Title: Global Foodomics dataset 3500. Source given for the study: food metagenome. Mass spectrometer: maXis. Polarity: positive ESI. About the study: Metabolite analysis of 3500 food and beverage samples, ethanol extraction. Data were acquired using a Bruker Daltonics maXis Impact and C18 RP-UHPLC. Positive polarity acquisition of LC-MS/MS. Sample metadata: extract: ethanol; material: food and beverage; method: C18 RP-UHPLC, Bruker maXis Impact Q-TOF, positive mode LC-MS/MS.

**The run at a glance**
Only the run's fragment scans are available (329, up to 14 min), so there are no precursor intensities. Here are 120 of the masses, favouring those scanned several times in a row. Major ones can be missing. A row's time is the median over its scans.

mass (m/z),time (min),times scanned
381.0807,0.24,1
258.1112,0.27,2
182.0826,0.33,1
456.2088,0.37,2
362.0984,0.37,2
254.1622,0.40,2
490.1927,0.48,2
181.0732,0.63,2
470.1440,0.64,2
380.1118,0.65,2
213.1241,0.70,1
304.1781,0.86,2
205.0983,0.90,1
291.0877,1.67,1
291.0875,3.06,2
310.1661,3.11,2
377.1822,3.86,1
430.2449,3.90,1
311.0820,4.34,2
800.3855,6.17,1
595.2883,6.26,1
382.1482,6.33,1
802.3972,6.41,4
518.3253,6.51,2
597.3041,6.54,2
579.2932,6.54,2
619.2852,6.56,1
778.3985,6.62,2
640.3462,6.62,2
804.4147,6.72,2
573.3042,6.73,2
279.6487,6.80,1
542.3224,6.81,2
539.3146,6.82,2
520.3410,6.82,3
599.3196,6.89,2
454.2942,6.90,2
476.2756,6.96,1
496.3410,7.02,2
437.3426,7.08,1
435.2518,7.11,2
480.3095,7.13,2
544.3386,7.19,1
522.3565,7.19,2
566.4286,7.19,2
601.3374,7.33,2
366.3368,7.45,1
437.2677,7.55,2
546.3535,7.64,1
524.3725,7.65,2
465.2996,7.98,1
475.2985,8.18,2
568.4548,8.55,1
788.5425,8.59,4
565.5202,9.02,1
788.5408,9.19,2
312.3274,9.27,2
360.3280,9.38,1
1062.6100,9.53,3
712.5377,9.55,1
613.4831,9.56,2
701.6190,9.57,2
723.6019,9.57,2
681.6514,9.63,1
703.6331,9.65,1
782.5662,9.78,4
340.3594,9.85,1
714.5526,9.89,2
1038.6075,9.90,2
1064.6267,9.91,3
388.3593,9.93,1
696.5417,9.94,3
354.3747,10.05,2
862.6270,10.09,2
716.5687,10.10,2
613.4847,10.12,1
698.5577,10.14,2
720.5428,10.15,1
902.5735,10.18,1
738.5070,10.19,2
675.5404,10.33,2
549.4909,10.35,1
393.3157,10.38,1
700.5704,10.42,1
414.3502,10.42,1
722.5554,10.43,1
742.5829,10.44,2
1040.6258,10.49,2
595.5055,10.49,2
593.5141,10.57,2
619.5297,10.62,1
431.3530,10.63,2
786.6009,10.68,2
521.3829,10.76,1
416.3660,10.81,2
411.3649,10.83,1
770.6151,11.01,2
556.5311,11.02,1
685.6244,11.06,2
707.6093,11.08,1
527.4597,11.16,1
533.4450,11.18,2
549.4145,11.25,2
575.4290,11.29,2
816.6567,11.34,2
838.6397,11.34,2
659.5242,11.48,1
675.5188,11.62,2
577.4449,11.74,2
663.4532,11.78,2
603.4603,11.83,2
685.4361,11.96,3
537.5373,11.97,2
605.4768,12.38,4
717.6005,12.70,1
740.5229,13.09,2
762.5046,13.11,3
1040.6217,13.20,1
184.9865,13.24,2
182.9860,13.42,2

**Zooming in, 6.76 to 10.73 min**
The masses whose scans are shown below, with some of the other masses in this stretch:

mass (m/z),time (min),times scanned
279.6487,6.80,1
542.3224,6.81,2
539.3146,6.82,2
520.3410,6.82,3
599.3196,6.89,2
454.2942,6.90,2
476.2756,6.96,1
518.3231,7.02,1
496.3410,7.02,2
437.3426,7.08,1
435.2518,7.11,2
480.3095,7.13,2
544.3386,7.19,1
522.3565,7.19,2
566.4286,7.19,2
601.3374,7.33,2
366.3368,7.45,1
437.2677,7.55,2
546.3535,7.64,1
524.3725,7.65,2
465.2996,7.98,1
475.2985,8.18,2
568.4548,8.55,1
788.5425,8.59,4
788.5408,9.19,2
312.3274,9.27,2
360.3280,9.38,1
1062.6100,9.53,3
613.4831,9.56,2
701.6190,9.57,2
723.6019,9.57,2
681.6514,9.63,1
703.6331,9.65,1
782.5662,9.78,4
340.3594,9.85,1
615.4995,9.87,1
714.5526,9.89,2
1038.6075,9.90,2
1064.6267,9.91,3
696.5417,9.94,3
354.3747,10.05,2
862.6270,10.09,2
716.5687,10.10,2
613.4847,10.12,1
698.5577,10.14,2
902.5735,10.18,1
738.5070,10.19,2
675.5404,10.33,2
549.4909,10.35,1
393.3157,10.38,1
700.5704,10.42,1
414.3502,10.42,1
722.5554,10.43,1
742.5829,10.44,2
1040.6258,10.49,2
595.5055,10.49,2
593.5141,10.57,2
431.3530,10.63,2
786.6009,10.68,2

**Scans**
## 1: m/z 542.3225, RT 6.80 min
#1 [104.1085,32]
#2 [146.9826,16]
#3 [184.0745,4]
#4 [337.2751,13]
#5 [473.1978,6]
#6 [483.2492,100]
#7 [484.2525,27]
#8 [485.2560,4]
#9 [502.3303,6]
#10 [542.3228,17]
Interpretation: C26H50NNaO7P+; most likely C26H50NO7P as [M+Na]+. No structure assigned. (p = 0.99). Likely class: Glycerophospholipids.
Annotated peaks: 104.1085 = C5H14NO+ | 146.9826 = C2H5NaO4P+ | 483.2492 = C23H41NaO7P+ (loss of C3H9N)

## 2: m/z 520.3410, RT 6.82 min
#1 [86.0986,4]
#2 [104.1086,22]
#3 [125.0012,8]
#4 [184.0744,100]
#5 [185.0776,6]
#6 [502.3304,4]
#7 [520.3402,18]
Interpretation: Appears at about the same time as scan 1, and the two masses fit one molecule, C26H50NO7P, as [M+Na]+ there and [M+H]+ here. [M+H]+ of LPC 18:2, C26H50NO7P (rule-based lipid annotation).
Annotated peaks: 104.1086 = C5H14NO+ | 125.0012 = C2H6O4P+ | 184.0744 = C5H15NO4P+ | 502.3304 = C26H49NO6P+ (loss of H2O) | 520.3402 = precursor

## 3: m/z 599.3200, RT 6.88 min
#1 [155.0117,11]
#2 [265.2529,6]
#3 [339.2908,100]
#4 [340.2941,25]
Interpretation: C27H52O12P+; most likely C27H51O12P as [M+H]+. No structure assigned. (p = 0.99). Likely class: Glycerophospholipids.
Annotated peaks: 155.0117 = C3H8O5P+ | 265.2529 = C18H33O+ | 339.2908 = C21H39O3+

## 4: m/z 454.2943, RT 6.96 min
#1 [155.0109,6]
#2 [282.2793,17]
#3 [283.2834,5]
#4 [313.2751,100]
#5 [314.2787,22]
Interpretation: Level 3: LPE 16:0 | C21H44NO7P | [M+H]+.
Annotated peaks: 155.0109 = C3H8O5P+ | 282.2793 = C18H36NO+ | 313.2751 = C19H37O3+

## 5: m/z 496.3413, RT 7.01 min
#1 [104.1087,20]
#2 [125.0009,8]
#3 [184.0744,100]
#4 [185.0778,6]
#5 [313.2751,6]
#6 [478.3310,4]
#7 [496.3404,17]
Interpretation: [M+H]+ of LPC 16:0, C24H50NO7P (rule-based lipid annotation).
Annotated peaks: 104.1087 = C5H14NO+ | 125.0009 = C2H6O4P+ | 184.0744 = C5H15NO4P+ | 313.2751 = C19H37O3+ | 478.3310 = C24H49NO6P+ (loss of H2O) | 496.3404 = precursor

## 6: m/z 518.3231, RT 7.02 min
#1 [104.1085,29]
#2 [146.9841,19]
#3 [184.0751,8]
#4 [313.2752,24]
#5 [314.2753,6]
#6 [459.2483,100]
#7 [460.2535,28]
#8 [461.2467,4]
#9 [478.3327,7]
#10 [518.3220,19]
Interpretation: Appears at about the same time as scan 5, and together they fit one molecule, C24H50NO7P, as [M+H]+ there and [M+Na]+ here. C24H50NO7P, [M+Na]+: LPC 16:0 or an isomer (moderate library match). (lysophosphatidylcholine).
Annotated peaks: 104.1085 = C5H14NO+ | 313.2752 = C19H37O3+ | 459.2483 = C21H41NaO7P+ (loss of C3H9N) | 518.3220 = precursor

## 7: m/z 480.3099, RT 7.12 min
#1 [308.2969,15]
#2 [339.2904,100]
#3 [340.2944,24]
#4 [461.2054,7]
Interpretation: Lipid: LPE 18:1 (C23H46NO7P, [M+H]+).
Annotated peaks: 308.2969 = C20H38NO+ | 339.2904 = C21H39O3+

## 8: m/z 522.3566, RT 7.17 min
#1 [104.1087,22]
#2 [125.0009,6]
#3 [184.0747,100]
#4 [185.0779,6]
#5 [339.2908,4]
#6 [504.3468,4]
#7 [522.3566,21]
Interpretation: Lipid: LPC 18:1 (C26H52NO7P, [M+H]+).
Annotated peaks: 104.1087 = C5H14NO+ | 125.0009 = C2H6O4P+ | 184.0747 = C5H15NO4P+ | 339.2908 = C21H39O3+ | 504.3468 = C26H51NO6P+ (loss of H2O) | 522.3566 = precursor

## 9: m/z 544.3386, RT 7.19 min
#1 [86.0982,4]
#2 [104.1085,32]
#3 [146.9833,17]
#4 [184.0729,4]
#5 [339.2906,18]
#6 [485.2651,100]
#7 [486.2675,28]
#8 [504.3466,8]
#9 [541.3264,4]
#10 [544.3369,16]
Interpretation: Comes out with scan 8, and together they fit one molecule, C26H52NO7P, as [M+H]+ there and [M+Na]+ here. Level 3: C26H52NO7P | [M+Na]+ | LPC 18:1 or isomer. Class: lysophosphatidylcholine.
Annotated peaks: 86.0982 = C5H12N+ | 104.1085 = C5H14NO+ | 146.9833 = C2H5NaO4P+ | 485.2651 = C23H43NaO7P+ (loss of C3H9N) | 544.3369 = precursor

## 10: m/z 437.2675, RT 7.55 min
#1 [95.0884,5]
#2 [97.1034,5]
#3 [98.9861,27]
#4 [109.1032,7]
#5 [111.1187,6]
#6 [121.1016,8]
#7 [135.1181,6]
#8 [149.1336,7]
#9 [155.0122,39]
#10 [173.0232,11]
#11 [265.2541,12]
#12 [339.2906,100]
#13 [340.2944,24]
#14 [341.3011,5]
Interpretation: Tentative: LPA 18:1 (C21H41O7P, [M+H]+). Belongs to lysophosphatidic acid.
Annotated peaks: 98.9861 = H4O4P+ | 109.1032 = C8H13+ | 111.1187 = C8H15+ | 121.1016 = C9H13+ | 135.1181 = C10H15+ | 149.1336 = C11H17+ | 155.0122 = C3H8O5P+ | 173.0232 = C3H10O6P+ | 265.2541 = C18H33O+ | 339.2906 = C21H39O3+ (loss of H3PO4)

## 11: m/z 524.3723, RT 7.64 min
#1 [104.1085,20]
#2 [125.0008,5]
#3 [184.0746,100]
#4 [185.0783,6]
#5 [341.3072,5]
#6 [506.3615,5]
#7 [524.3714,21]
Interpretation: [M+H]+ of LPC 18:0, C26H54NO7P (rule-based lipid annotation).
Annotated peaks: 104.1085 = C5H14NO+ | 125.0008 = C2H6O4P+ | 184.0746 = C5H15NO4P+ | 341.3072 = C21H41O3+ | 506.3615 = C26H53NO6P+ (loss of H2O) | 524.3714 = precursor

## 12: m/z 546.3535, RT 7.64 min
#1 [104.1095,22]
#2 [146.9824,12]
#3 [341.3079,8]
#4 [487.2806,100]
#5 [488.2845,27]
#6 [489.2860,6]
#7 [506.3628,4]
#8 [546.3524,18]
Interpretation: Appears at about the same time as scan 11, and together they fit one molecule, C26H54NO7P, as [M+H]+ there and [M+Na]+ here. Lipid LPC 18:0 (C26H54NO7P, [M+Na]+), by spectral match. Class: lysophosphatidylcholine.
Annotated peaks: 146.9824 = C2H5NaO4P+ | 341.3079 = C21H41O3+ | 487.2806 = C23H45NaO7P+ (loss of C3H9N) | 546.3524 = precursor

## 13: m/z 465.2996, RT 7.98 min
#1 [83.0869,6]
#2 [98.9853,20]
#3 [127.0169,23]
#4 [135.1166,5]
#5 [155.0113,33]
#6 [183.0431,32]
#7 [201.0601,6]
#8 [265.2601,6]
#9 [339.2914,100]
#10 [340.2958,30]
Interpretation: C23H46O7P+; most likely C23H45O7P as [M+H]+. No structure assigned. (p = 0.98). Likely class: Glycerophospholipids.
Annotated peaks: 83.0869 = C6H11+ | 98.9853 = H4O4P+ | 127.0169 = C2H8O4P+ | 135.1166 = C10H15+ | 155.0113 = C3H8O5P+ | 183.0431 = C5H12O5P+ | 339.2914 = C21H39O3+
Candidates for C23H45O7P [M+H]+, with the chance of each: 48% CCCCCCCCC=CCCCCCCCC(=O)OCC(O)COP(=O)(O)OCC | 19% CCCCCCCCC=CCCCCCCCC(=O)OCC(O)COP(=O)(OC)OC | 33% not listed

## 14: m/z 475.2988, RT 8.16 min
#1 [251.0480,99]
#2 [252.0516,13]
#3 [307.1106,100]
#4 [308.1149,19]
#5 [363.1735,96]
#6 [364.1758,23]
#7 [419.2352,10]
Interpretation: C28H44O4P+; most likely C28H43O4P as [M+H]+. No structure assigned. (p = 0.90). Likely class: Organic phosphoric acids and derivatives.
Annotated peaks: 251.0480 = C12H12O4P+ | 307.1106 = C16H20O4P+ | 363.1735 = C20H28O4P+ | 419.2352 = C24H36O4P+ (loss of C4H8)

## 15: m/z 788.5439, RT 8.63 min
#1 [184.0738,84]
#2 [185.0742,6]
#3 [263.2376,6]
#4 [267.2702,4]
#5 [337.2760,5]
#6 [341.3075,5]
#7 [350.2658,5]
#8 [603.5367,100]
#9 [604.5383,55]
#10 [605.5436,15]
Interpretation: Lipid: PS 36:2 (C42H78NO10P, [M+H]+).
Annotated peaks: 263.2376 = C18H31O+ | 267.2702 = C18H35O+ | 337.2760 = C21H37O3+ | 341.3075 = C21H41O3+ | 603.5367 = C39H71O4+

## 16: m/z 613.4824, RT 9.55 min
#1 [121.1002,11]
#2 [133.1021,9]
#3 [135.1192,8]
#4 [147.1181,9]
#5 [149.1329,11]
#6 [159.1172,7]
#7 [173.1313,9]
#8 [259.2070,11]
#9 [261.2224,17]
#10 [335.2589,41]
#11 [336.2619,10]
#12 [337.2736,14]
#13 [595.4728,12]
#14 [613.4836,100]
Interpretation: C39H65O5+; most likely C39H64O5 as [M+H]+. No structure assigned. (p = 0.94). Likely class: Glycerolipids.
Annotated peaks: 133.1021 = C10H13+ | 135.1192 = C10H15+ | 147.1181 = C11H15+ | 149.1329 = C11H17+ | 159.1172 = C12H15+ | 259.2070 = C18H27O+ | 261.2224 = C18H29O+ | 335.2589 = C21H35O3+ | 337.2736 = C21H37O3+ | 595.4728 = C39H63O4+ (loss of H2O) | 613.4836 = precursor

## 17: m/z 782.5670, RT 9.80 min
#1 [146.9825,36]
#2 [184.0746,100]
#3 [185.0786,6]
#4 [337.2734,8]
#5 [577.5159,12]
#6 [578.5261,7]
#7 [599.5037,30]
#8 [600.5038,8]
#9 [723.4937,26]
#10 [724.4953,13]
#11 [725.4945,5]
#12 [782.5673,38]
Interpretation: Composition C42H82NNaO8P+; not identified further. (p = 0.97). Likely class: Glycerophospholipids.
Annotated peaks: 146.9825 = C2H5NaO4P+ | 337.2734 = C19H38NaO3+ | 600.5038 = C36H67NNaO4+ | 723.4937 = C39H73NaO8P+ (loss of C3H9N) | 724.4953 = C38H72NNaO8P+ (loss of C4H10) | 782.5673 = precursor

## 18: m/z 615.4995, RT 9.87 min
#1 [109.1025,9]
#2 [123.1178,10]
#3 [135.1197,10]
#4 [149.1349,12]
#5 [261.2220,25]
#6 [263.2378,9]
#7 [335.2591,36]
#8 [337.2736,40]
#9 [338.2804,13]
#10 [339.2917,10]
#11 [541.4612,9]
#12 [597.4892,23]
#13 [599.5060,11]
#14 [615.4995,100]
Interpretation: Tentative composition C39H67O5+.
Annotated peaks: 109.1025 = C8H13+ | 123.1178 = C9H15+ | 149.1349 = C11H17+ | 261.2220 = C18H29O+ | 263.2378 = C18H31O+ | 335.2591 = C21H35O3+ | 337.2736 = C21H37O3+ | 339.2917 = C21H39O3+ | 597.4892 = C39H65O4+ (loss of H2O) | 615.4995 = precursor

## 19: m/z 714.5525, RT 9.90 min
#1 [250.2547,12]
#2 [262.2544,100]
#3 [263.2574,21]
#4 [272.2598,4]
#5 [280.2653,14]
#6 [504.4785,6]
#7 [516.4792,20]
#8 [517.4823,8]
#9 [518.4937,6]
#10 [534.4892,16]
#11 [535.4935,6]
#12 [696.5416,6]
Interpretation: A weak lead: HexCer 34:2;O3, C40H75NO9, [M+H]+. (p = 0.53).
Annotated peaks: 250.2547 = C17H32N+ | 262.2544 = C18H32N+ | 272.2598 = C16H34NO2+ | 280.2653 = C18H34NO+ | 504.4785 = C33H62NO2+ | 516.4792 = C34H62NO2+ | 518.4937 = C34H64NO2+ | 534.4892 = C34H64NO3+ | 696.5416 = C40H74NO8+ (loss of H2O)

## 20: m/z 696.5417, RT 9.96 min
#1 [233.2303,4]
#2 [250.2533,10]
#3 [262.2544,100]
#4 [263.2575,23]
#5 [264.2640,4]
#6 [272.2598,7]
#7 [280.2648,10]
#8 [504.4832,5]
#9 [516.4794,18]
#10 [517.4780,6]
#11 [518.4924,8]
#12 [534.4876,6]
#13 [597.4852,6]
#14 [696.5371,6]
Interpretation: Elutes with scan 19, and together they fit one molecule, C40H75NO9, as [M+H]+ there and [M+H-H2O]+ here. That would make the ion C40H74NO8+.
Annotated peaks: 250.2533 = C17H32N+ | 262.2544 = C18H32N+ | 272.2598 = C16H34NO2+ | 280.2648 = C18H34NO+ | 504.4832 = C33H62NO2+ | 516.4794 = C34H62NO2+ | 517.4780 = C38H61+

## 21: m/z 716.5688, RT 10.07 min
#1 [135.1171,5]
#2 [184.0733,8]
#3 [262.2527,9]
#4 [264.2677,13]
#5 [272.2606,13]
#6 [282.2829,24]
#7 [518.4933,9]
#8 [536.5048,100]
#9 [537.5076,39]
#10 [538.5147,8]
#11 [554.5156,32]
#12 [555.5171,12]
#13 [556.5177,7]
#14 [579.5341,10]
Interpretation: C40H78NO9+; most likely C40H77NO9 as [M+H]+. No structure assigned. (p = 0.98). Likely class: Sphingolipids.
Annotated peaks: 135.1171 = C10H15+ | 272.2606 = C16H34NO2+ | 282.2829 = C18H36NO+ | 518.4933 = C34H64NO2+ | 536.5048 = C34H66NO3+ | 554.5156 = C34H68NO4+

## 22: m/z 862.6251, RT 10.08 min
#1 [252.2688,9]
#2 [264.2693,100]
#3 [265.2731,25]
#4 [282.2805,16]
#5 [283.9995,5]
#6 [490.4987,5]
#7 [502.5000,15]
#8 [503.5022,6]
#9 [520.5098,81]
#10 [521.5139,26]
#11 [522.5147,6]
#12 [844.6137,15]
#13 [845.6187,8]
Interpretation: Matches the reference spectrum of Hex2Cer 18:1;O2/16:0: C46H87NO13, ion [M+H]+. (dihexosylceramide).
Annotated peaks: 252.2688 = C17H34N+ | 264.2693 = C18H34N+ | 282.2805 = C18H36NO+ | 490.4987 = C33H64NO+ | 502.5000 = C34H64NO+ | 520.5098 = C34H66NO2+

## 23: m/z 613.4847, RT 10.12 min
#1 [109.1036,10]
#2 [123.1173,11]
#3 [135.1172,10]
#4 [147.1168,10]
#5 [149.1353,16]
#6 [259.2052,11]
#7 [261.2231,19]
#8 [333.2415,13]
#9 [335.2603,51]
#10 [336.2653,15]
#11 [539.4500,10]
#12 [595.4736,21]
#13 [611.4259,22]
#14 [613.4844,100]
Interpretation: C39H65O5+; most likely C39H64O5 as [M+H]+. No structure assigned. (p = 0.97). Likely class: Glycerolipids.
Annotated peaks: 123.1173 = C9H15+ | 135.1172 = C10H15+ | 147.1168 = C11H15+ | 261.2231 = C18H29O+ | 335.2603 = C21H35O3+ | 539.4500 = C36H59O3+ (loss of C3H6O2) | 595.4736 = C39H63O4+ (loss of H2O) | 613.4844 = precursor

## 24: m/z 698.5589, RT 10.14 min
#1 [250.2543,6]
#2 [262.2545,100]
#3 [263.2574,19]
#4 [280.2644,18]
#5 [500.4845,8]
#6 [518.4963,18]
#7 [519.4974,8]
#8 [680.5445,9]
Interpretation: C40H76NO8+; most likely C40H75NO8 as [M+H]+. No structure assigned. (p = 0.99). Likely class: Sphingolipids.
Annotated peaks: 250.2543 = C17H32N+ | 262.2545 = C18H32N+ | 280.2644 = C18H34NO+ | 500.4845 = C34H62NO+ | 518.4963 = C34H64NO2+

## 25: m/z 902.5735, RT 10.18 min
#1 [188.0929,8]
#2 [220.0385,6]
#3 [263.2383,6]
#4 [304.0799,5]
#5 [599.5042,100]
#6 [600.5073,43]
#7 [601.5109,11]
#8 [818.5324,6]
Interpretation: Composition C47H85NO13P+; not identified further. (p = 0.98). Likely class: Glycerophospholipids.
Annotated peaks: 188.0929 = C8H14NO4+ | 220.0385 = C7H11NO5P+ | 263.2383 = C18H31O+

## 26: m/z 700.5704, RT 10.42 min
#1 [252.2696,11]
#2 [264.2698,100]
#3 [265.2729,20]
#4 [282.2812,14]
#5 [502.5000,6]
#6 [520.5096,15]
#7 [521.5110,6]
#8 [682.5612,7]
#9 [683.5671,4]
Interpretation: Lipid: HexCer 18:1;O2/16:0 (C40H77NO8, [M+H]+).
Annotated peaks: 252.2696 = C17H34N+ | 264.2698 = C18H34N+ | 282.2812 = C18H36NO+ | 502.5000 = C34H64NO+ | 520.5096 = C34H66NO2+

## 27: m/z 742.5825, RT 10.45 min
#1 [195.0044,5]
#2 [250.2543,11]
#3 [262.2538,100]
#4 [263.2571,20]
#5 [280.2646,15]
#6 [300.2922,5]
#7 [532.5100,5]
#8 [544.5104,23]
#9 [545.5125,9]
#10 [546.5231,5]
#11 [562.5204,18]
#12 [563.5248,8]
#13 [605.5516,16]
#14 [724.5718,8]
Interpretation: C42H80NO9+; most likely C42H79NO9 as [M+H]+. No structure assigned. (p = 0.99). Likely class: Sphingolipids.
Annotated peaks: 250.2543 = C17H32N+ | 262.2538 = C18H32N+ | 280.2646 = C18H34NO+ | 300.2922 = C18H38NO2+ | 532.5100 = C35H66NO2+ | 562.5204 = C36H68NO3+ | 605.5516 = C39H73O4+

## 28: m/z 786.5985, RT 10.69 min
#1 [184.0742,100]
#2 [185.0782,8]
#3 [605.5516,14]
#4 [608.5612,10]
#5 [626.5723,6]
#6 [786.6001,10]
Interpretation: Lipid: PC 36:2 (C44H84NO8P, [M+H]+).
Annotated peaks: 184.0742 = C5H15NO4P+ | 786.6001 = precursor

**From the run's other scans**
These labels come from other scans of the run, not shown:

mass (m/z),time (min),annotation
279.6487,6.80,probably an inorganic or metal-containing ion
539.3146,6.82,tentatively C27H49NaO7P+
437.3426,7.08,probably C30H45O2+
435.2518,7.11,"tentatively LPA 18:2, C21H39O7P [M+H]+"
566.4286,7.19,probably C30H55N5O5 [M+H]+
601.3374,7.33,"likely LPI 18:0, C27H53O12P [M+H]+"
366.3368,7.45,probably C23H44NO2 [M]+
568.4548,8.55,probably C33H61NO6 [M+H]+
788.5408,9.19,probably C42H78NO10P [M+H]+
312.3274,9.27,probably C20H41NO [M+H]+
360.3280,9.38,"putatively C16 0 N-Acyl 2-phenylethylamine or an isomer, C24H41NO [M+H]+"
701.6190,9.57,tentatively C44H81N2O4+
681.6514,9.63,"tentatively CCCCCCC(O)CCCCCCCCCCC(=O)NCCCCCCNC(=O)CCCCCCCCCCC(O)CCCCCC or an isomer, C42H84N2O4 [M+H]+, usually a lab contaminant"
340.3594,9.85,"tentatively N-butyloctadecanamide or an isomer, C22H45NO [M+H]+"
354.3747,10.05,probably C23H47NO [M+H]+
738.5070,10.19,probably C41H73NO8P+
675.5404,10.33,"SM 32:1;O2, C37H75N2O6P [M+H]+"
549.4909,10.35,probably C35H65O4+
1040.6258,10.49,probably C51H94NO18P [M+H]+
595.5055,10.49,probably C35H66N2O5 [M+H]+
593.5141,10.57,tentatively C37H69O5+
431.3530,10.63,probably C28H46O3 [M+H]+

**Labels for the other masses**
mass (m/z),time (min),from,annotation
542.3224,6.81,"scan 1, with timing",probably [M+Na]+ of the molecule that gives 520.3410 (LPC 18:2)
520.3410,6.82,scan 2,"LPC 18:2, C26H50NO7P [M+H]+"
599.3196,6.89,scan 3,probably C27H51O12P [M+H]+
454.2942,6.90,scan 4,"LPE 16:0, C21H44NO7P [M+H]+"
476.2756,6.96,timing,probably [M+Na]+ of the molecule that gives 454.2942 (LPE 16:0)
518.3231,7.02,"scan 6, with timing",probably [M+Na]+ of the molecule that gives 496.3410 (LPC 16:0)
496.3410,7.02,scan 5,"LPC 16:0, C24H50NO7P [M+H]+"
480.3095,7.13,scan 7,"LPE 18:1, C23H46NO7P [M+H]+"
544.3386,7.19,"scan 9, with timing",probably [M+Na]+ of the molecule that gives 522.3565 (LPC 18:1)
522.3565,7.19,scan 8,"LPC 18:1, C26H52NO7P [M+H]+"
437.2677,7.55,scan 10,"tentatively LPA 18:1 or an isomer, C21H41O7P [M+H]+"
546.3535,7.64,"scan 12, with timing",probably [M+Na]+ of the molecule that gives 524.3725 (LPC 18:0)
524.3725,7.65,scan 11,"LPC 18:0, C26H54NO7P [M+H]+"
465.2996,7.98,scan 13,probably C23H45O7P [M+H]+
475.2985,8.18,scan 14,probably C28H43O4P [M+H]+
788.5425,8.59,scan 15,"PS 36:2, C42H78NO10P [M+H]+"
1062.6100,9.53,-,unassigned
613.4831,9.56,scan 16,probably C39H64O5 [M+H]+
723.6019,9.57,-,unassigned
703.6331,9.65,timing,"probably [M+Na]+ of the molecule that gives 681.6514 (C42H84N2O4), usually a lab contaminant"
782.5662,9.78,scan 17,C42H82NNaO8P+
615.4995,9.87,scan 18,tentatively C39H67O5+
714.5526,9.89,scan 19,"tentatively HexCer 34:2;O3, C40H75NO9 [M+H]+"
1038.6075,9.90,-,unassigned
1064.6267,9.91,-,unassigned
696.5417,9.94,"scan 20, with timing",probably [M+H-H2O]+ of the molecule that gives 714.5526 (tentatively HexCer 34:2;O3)
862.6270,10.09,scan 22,"putatively Hex2Cer 18:1;O2/16:0, C46H87NO13 [M+H]+"
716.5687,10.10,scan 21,probably C40H77NO9 [M+H]+
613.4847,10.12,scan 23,probably C39H64O5 [M+H]+
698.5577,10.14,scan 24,probably C40H75NO8 [M+H]+
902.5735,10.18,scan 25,C47H85NO13P+
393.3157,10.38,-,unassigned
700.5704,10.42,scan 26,"HexCer 18:1;O2/16:0, C40H77NO8 [M+H]+"
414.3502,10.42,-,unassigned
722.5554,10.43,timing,probably [M+Na]+ of the molecule that gives 700.5704 (HexCer 18:1;O2/16:0)
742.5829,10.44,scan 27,probably C42H79NO9 [M+H]+
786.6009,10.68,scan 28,"PC 36:2, C44H84NO8P [M+H]+"

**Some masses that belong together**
- At 6.82 min, 2 masses probably come from one molecule, LPC 18:2 (C26H50NO7P): 520.3410 [M+H]+ and 542.3224 [M+Na]+.
- At 6.90 min, 2 masses probably come from one molecule, LPE 16:0 (C21H44NO7P): 454.2942 [M+H]+ and 476.2756 [M+Na]+.
- At 7.02 min, 2 masses probably come from one molecule, LPC 16:0 (C24H50NO7P): 496.3410 [M+H]+ and 518.3231 [M+Na]+.
- At 7.19 min, 2 masses probably come from one molecule, LPC 18:1 (C26H52NO7P): 522.3565 [M+H]+ and 544.3386 [M+Na]+.
- At 7.65 min, 2 masses probably come from one molecule, LPC 18:0 (C26H54NO7P): 524.3725 [M+H]+ and 546.3535 [M+Na]+.
- At 9.63 min, 2 masses probably come from one molecule, tentatively CCCCCCC(O)CCCCCCCCCCC(=O)NCCCCCCNC(=O)CCCCCCCCCCC(O)CCCCCC or an isomer (C42H84N2O4), usually a lab contaminant: 681.6514 [M+H]+ and 703.6331 [M+Na]+.
- At 9.89 min, 2 masses probably come from one molecule, tentatively HexCer 34:2;O3 (C40H75NO9): 714.5526 [M+H]+ and 696.5417 [M+H-H2O]+.
- At 10.42 min, 2 masses probably come from one molecule, HexCer 18:1;O2/16:0 (C40H77NO8): 700.5704 [M+H]+ and 722.5554 [M+Na]+.